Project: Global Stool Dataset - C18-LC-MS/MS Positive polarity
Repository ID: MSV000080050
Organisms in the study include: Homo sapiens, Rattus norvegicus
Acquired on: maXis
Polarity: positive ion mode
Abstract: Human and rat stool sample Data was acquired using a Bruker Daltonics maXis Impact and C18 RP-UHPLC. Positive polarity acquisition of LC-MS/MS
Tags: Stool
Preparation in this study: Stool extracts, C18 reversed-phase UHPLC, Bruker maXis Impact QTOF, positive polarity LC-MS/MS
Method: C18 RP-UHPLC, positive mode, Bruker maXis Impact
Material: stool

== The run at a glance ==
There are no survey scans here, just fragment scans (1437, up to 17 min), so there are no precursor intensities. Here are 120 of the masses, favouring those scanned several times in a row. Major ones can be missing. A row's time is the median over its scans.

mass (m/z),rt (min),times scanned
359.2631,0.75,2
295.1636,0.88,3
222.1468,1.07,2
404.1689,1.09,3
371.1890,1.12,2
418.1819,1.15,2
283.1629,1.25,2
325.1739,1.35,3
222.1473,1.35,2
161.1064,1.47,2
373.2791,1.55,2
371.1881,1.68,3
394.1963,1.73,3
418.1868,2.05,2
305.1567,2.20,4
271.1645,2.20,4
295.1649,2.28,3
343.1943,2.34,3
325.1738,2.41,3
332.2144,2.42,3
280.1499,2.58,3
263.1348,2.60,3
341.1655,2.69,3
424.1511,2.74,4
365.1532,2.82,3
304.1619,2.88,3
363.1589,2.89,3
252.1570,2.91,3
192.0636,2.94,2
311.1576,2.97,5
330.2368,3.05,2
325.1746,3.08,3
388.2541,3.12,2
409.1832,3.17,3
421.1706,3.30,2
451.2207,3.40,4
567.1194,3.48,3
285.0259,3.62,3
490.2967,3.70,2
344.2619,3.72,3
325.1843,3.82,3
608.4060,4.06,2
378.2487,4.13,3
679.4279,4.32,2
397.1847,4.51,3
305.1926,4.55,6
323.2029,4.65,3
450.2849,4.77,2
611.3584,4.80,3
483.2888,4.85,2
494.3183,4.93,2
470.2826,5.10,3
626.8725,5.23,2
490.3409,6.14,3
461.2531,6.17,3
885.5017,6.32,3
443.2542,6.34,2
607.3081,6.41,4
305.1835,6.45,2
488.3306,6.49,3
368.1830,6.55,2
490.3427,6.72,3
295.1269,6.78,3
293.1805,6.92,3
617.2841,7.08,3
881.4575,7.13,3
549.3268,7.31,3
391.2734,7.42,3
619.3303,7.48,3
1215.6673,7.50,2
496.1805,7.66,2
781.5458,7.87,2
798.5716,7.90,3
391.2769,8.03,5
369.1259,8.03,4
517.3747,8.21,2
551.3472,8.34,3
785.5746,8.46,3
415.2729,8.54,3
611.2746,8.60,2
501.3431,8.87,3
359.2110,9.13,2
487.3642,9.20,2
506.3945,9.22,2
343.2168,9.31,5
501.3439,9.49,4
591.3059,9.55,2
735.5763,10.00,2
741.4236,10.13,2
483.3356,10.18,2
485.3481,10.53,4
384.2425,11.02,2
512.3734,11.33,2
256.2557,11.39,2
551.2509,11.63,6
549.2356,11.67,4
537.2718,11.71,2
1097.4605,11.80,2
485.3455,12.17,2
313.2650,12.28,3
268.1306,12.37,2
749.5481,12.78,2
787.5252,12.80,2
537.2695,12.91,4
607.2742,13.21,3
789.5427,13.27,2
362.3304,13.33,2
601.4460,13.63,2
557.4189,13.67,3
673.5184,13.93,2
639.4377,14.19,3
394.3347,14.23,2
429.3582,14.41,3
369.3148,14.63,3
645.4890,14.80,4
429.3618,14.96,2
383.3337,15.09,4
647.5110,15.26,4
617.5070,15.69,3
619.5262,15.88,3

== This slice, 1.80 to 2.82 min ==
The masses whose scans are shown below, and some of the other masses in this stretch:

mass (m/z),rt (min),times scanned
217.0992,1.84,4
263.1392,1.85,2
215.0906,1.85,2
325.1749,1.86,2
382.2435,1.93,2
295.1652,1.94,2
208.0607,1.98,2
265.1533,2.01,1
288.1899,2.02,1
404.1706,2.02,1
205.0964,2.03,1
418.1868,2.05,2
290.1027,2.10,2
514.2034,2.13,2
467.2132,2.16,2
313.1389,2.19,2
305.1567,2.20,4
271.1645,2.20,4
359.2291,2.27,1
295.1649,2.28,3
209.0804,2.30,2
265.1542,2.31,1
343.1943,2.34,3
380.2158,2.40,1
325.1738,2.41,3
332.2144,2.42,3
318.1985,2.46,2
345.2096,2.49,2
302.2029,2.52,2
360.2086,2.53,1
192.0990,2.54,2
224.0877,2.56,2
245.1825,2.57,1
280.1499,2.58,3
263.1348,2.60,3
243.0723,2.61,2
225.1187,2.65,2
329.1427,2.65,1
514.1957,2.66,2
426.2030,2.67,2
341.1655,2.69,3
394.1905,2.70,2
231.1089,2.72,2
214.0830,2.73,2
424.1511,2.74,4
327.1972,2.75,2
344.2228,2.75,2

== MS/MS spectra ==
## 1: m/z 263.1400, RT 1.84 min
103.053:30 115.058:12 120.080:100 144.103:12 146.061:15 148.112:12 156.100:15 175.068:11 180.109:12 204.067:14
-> Ion C14H19N2O3+, likely [M+H]+ of C14H18N2O3; structure open. This scan alone may not settle the call. (p = 0.75).
Peak formulas, by exact mass:
  m/z 103.053 C8H7+
  m/z 120.080 C8H10N+
  m/z 146.061 C9H8NO+
  m/z 148.112 C10H14N+
  m/z 156.100 C8H14NO2+
  m/z 204.067 C11H10NO3+ (loss of C3H9N)

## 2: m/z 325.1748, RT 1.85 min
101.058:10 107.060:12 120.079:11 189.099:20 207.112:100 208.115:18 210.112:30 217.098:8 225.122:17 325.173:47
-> Tentative composition C16H25N2O5+. This spectrum alone may not be enough to confirm it. (p = 0.66).
Peak formulas, by exact mass:
  m/z 107.060 C6H7N2+
  m/z 207.112 C11H15N2O2+
  m/z 210.112 C11H16NO3+
  m/z 225.122 C11H17N2O3+
  m/z 325.173 precursor

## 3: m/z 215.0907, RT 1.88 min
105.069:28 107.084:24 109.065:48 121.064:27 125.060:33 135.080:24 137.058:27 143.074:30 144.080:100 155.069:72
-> Tentative composition C10H15O5+. (p = 0.88).
Peak formulas, by exact mass:
  m/z 105.069 C8H9+
  m/z 107.084 C8H11+
  m/z 109.065 C7H9O+
  m/z 121.064 C8H9O+ (loss of C2H6O4)
  m/z 125.060 C7H9O2+ (loss of C3H6O3)
  m/z 135.080 C9H11O+ (loss of CH4O4)
  m/z 155.069 C8H11O3+ (loss of C2H4O2)

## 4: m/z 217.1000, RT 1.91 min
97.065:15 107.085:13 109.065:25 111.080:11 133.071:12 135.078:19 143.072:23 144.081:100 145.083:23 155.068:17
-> No confident match or formula.

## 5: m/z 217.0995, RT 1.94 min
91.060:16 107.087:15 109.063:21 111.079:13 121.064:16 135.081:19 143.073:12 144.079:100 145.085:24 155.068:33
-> Small ions: 135.081 C9H11O+.

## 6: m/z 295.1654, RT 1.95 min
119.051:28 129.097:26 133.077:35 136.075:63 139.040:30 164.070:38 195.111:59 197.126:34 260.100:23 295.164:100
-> Ion C15H23N2O4+, likely [M+H]+ of C15H22N2O4; structure open. This scan alone may not settle the call. (p = 0.79).
Peak formulas, by exact mass:
  m/z 133.077 C8H9N2+
  m/z 136.075 C8H10NO+
  m/z 139.040 C7H7O3+
  m/z 164.070 C9H10NO2+
  m/z 195.111 C10H15N2O2+
  m/z 295.164 precursor

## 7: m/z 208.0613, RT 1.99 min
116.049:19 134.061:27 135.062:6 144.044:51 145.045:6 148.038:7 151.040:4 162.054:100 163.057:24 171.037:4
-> Formula candidates: C10H10NO4+, score 0.81. If right, neutral C10H9NO4, [M+H]+. Assuming C10H10NO4+: fragment formulas: 162.054 C9H8NO2+, 148.038 C8H6NO2+, 144.044 C9H6NO+, 116.049 C8H6N+. Mass differences fit C2H2O3 to 134.061.

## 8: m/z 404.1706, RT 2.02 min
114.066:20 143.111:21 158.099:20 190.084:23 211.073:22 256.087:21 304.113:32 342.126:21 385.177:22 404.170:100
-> Tentative composition C21H26NO7+.

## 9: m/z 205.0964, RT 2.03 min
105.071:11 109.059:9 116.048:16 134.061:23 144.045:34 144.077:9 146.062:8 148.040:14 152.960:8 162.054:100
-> Ion C11H13N2O2+, likely [M+H]+ of C11H12N2O2; structure open. (p = 0.93).
Peak formulas, by exact mass:
  m/z 134.061 C8H8NO+ (loss of C3H5NO)
  m/z 144.045 C9H6NO+ (loss of C2H7NO)
  m/z 148.040 C8H6NO2+ (loss of C3H7N)
  m/z 162.054 C9H8NO2+ (loss of C2H5N)

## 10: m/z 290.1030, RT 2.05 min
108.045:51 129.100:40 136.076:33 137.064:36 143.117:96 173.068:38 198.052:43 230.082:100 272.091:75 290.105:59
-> Mass differences fit H2O to 272.091, C2H4O2 to 230.082. Small ions: 108.045 C6H6NO+.

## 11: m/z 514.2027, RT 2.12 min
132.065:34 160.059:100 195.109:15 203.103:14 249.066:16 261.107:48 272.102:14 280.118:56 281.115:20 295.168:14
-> Ion C22H32N3O11+, likely [M+H]+ of C22H31N3O11; structure open. (p = 0.88). Class: Carboxylic acids and derivatives.
Peak formulas, by exact mass:
  m/z 132.065 C5H10NO3+
  m/z 160.059 C6H10NO4+
  m/z 203.103 C8H15N2O4+
  m/z 249.066 C15H9N2O2+
  m/z 261.107 C10H17N2O6+
  m/z 272.102 C14H14N3O3+
  m/z 280.118 C14H18NO5+
  m/z 295.168 C20H23O2+
Structure candidates for C22H31N3O11 [M+H]+, most likely first:
  O=C(O)CN(CCN(CC(=O)O)CC(=O)O)CCN(CC(=O)O)C(COCc1ccccc1)C(=O)O 0.46
  O=C(O)CN(CCN(CC(=O)O)CC(=O)O)CCN(CC(=O)O)C(CCOc1ccccc1)C(=O)O 0.04
  COc1ccc(CC(CN(CCN(CC(=O)O)CC(=O)O)CC(=O)O)N(CC(=O)O)CC(=O)O)cc1 0.03
  other 0.47

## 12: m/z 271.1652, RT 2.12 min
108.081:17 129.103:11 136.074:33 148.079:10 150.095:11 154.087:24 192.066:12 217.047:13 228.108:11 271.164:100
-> Formula candidates: C13H23N2O4+, score 0.15. Small ions: 154.087 C8H12NO2+, 129.103 C6H13N2O+, 108.081 C7H10N+.

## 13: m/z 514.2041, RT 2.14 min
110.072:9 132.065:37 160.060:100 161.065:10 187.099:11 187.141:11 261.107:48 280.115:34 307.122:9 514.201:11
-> Ion C22H32N3O11+, likely [M+H]+ of C22H31N3O11; structure open. (p = 0.88). Class: Carboxylic acids and derivatives.
Peak formulas, by exact mass:
  m/z 132.065 C5H10NO3+
  m/z 160.060 C6H10NO4+
  m/z 261.107 C10H17N2O6+
  m/z 514.201 precursor
Structure candidates for C22H31N3O11 [M+H]+, most likely first:
  O=C(O)CN(CCN(CC(=O)O)CC(=O)O)CCN(CC(=O)O)C(COCc1ccccc1)C(=O)O 0.46
  COc1ccc(CC(CN(CCN(CC(=O)O)CC(=O)O)CC(=O)O)N(CC(=O)O)CC(=O)O)cc1 0.04
  O=C(O)CN(CCN(CC(=O)O)CC(=O)O)CCN(CC(=O)O)C(CCOc1ccccc1)C(=O)O 0.03
  other 0.47

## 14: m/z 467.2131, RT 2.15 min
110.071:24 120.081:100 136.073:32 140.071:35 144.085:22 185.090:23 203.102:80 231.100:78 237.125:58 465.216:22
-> Small ions: 120.081 C8H10N+.

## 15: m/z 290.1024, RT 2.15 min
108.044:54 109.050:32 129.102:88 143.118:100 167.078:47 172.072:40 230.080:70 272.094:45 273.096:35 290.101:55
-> Tentative composition C15H16NO5+.

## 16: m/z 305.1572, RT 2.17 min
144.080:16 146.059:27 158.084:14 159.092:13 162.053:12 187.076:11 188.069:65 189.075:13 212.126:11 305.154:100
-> No annotation.

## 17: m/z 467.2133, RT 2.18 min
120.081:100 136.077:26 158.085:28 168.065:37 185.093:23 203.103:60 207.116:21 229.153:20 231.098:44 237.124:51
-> Tentative composition C21H31N4O8+. (p = 0.53).
Peak formulas, by exact mass:
  m/z 120.081 C8H10N+
  m/z 168.065 C8H10NO3+
  m/z 203.103 C8H15N2O4+
  m/z 207.116 C16H15+
  m/z 229.153 C11H21N2O3+
  m/z 231.098 C9H15N2O5+
  m/z 237.124 C12H17N2O3+

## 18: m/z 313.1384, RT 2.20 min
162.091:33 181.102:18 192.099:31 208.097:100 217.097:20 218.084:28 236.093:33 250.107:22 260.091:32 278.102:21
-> Tentative composition C14H21N2O6+. (p = 0.53).
Peak formulas, by exact mass:
  m/z 162.091 C10H12NO+
  m/z 208.097 C11H14NO3+
  m/z 217.097 C12H13N2O2+
  m/z 236.093 C12H14NO4+ (loss of C2H7NO2)
  m/z 250.107 C13H16NO4+ (loss of CH5NO2)
  m/z 260.091 C14H14NO4+ (loss of 2 H2O + NH3)
  m/z 278.102 C14H16NO5+ (loss of H2O + NH3)

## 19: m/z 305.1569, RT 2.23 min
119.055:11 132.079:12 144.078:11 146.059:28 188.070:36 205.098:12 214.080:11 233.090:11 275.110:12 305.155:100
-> Unassigned.

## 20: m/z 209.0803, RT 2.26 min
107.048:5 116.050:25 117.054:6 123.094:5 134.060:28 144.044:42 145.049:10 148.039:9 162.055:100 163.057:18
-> Tentative composition C11H13O4+. This spectrum alone may not be enough to confirm it. Much of the strong signal is not assigned to this ion.

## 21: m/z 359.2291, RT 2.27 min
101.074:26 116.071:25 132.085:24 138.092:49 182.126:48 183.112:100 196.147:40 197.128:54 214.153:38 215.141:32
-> Tentative composition C16H31N4O5+. This spectrum alone may not be enough to confirm it. (p = 0.62).
Peak formulas, by exact mass:
  m/z 116.071 C5H10NO2+
  m/z 138.092 C8H12NO+
  m/z 183.112 C9H15N2O2+
  m/z 197.128 C10H17N2O2+
  m/z 214.153 C10H20N3O2+

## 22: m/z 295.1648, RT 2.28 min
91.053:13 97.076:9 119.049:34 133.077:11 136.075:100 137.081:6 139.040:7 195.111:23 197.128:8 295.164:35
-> Likely H-Tyr-Leu-OH, CC(C)CC(NC(=O)C(N)Cc1ccc(O)cc1)C(=O)O or a close isomer (C15H22N2O4, [M+H]+). (p = 0.86). Class: Carboxylic acids and derivatives.
Peak formulas, by exact mass:
  m/z 91.053 C7H7+
  m/z 97.076 C5H9N2+
  m/z 119.049 C8H7O+
  m/z 136.075 C8H10NO+
  m/z 139.040 C7H7O3+
  m/z 195.111 C10H15N2O2+
  m/z 197.128 C10H17N2O2+ (loss of C5H6O2)
  m/z 295.164 precursor

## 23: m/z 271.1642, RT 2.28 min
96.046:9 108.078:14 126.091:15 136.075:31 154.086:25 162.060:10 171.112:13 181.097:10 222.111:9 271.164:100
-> Formula candidates: C13H23N2O4+, score 0.15.

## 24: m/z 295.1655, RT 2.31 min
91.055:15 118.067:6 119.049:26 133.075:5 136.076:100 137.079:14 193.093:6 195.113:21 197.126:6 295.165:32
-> Ion C15H23N2O4+, likely [M+H]+ of C15H22N2O4; structure open. (p = 0.90). Class: Carboxylic acids and derivatives.
Peak formulas, by exact mass:
  m/z 91.055 C7H7+
  m/z 119.049 C8H7O+
  m/z 133.075 C8H9N2+
  m/z 136.076 C8H10NO+
  m/z 195.113 C10H15N2O2+
  m/z 295.165 precursor
Structure candidates for C15H22N2O4 [M+H]+, most likely first:
  H-Tyr-Ile-OH, CCC(C)C(NC(=O)C(N)Cc1ccc(O)cc1)C(=O)O 0.15
  H-Tyr-Leu-OH, CC(C)CC(NC(=O)C(N)Cc1ccc(O)cc1)C(=O)O 0.09
  other 0.76

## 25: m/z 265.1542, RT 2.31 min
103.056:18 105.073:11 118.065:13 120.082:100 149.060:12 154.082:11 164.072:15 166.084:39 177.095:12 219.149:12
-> Ion C14H21N2O3+, likely [M+H]+ of C14H20N2O3; structure open. (p = 0.77). Class: Carboxylic acids and derivatives.
Peak formulas, by exact mass:
  m/z 118.065 C8H8N+
  m/z 120.082 C8H10N+
  m/z 149.060 C9H9O2+
  m/z 219.149 C13H19N2O+ (loss of CH2O2)
Structure candidates for C14H20N2O3 [M+H]+, most likely first:
  2-(5-aminopentanoylamino)-3-phenylpropanoic acid, NCCCCC(=O)NC(Cc1ccccc1)C(=O)O 0.19
  other 0.81

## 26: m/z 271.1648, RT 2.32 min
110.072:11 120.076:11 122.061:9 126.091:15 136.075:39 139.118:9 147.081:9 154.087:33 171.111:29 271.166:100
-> Formula candidates: C13H23N2O4+, score 0.20. Small ions: 154.087 C8H12NO2+.

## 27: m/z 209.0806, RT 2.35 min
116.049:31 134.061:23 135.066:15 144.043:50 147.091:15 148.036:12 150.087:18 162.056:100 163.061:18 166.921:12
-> Small ions: 116.049 C8H6N+.

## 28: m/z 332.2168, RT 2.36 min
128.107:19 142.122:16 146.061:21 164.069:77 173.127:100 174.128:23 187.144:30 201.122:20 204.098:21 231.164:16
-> Formula candidates: C15H30N3O5+, score 0.18.

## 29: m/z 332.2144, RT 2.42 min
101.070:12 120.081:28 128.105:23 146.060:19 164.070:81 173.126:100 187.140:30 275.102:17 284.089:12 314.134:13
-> Small ions: 120.081 C8H10N+, 101.070 C4H9N2O+.

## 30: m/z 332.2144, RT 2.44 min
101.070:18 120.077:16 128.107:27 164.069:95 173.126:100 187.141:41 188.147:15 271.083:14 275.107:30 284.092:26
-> Small ions: 101.070 C4H9N2O+.

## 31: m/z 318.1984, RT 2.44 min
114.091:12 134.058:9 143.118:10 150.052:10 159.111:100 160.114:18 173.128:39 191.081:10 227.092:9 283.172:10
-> Not annotated.

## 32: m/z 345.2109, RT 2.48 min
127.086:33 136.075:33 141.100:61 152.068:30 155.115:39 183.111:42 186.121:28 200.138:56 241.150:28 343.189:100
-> Ion C15H29N4O5+, likely [M+H]+ of C15H28N4O5; structure open. This scan alone may not settle the call. (p = 0.75).
Peak formulas, by exact mass:
  m/z 127.086 C6H11N2O+
  m/z 136.075 C8H10NO+
  m/z 183.111 C9H15N2O2+
  m/z 200.138 C9H18N3O2+
  m/z 241.150 C7H21N4O5+

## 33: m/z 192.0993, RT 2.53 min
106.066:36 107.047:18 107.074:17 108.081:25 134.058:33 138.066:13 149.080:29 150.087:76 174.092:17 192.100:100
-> Tentative composition C9H15NNaO2+. (p = 0.66).
Peak formulas, by exact mass:
  m/z 106.066 C7H8N+
  m/z 107.047 C5H8NaO+ (loss of C4H7NO)
  m/z 108.081 C7H10N+ (loss of C2H5NaO2)
  m/z 134.058 C6H9NNaO+ (loss of C3H6O)
  m/z 150.087 C7H13NNaO+ (loss of C2H2O)
  m/z 192.100 precursor

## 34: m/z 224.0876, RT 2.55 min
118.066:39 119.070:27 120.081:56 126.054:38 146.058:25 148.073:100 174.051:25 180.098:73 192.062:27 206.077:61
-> Mass differences fit H2O to 206.077, CH4O to 192.062, CO2 to 180.098. Small ions: 119.070 C5H11O3+, 118.066 C8H8N+.

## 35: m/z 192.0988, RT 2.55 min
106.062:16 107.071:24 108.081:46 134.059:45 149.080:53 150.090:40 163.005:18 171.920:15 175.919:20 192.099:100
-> Small ions: 108.081 C7H10N+.

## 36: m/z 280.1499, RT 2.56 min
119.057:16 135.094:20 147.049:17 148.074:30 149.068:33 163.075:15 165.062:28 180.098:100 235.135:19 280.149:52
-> Formula candidates: C10H22N3O6+, score 0.11.

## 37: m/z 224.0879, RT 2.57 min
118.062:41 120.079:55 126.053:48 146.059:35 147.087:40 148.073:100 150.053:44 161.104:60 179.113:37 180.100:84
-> Not annotated.

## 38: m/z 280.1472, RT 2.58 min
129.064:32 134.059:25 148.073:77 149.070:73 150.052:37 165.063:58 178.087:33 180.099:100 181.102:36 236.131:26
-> No confident match or formula.

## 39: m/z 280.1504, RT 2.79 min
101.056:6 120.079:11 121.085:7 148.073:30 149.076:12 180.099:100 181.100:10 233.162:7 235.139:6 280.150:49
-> Formula candidates: C10H22N3O6+, score 0.13. Small ions: 121.085 C5H13O3+.

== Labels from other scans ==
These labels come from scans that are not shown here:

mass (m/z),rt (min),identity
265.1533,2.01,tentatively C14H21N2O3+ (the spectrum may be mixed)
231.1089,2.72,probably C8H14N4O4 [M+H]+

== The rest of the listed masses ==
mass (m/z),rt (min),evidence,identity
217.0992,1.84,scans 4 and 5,unassigned
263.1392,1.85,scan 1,probably C14H18N2O3 [M+H]+
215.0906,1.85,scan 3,tentatively C10H15O5+
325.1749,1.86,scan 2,tentatively C16H25N2O5+
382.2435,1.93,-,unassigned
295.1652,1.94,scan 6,probably C15H22N2O4 [M+H]+
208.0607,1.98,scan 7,unassigned
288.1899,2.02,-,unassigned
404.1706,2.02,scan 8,tentatively C21H26NO7+
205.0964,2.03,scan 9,probably C11H12N2O2 [M+H]+
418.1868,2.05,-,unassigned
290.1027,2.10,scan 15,tentatively C15H16NO5+
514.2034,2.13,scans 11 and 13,probably C22H31N3O11 [M+H]+
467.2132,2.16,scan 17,tentatively C21H31N4O8+
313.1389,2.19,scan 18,tentatively C14H21N2O6+
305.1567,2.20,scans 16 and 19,unassigned
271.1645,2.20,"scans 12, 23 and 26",unassigned
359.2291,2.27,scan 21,tentatively C16H31N4O5+
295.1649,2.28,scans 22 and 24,"likely H-Tyr-Leu-OH or an isomer, C15H22N2O4 [M+H]+"
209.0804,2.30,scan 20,tentatively C11H13O4+ (the spectrum may be mixed)
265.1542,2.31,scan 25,probably C14H20N2O3 [M+H]+
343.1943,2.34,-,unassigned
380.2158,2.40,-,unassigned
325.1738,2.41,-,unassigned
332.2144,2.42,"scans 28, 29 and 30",unassigned
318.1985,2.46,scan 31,unassigned
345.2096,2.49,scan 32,probably C15H28N4O5 [M+H]+
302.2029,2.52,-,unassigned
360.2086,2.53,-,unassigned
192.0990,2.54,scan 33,tentatively C9H15NNaO2+
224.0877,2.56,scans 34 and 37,unassigned
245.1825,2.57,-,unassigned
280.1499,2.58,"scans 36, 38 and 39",unassigned
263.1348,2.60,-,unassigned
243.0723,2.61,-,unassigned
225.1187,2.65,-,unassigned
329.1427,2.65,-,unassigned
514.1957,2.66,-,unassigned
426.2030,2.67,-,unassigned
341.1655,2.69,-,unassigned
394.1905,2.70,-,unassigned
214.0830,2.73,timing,probably [M+H-NH3]+ of the molecule that gives 231.1089 (C8H14N4O4)
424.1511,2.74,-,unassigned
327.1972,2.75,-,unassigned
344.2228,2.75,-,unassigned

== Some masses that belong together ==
- At 2.72 min, 2 masses probably come from one molecule, C8H14N4O4: 231.1089 [M+H]+ and 214.0830 [M+H-NH3]+.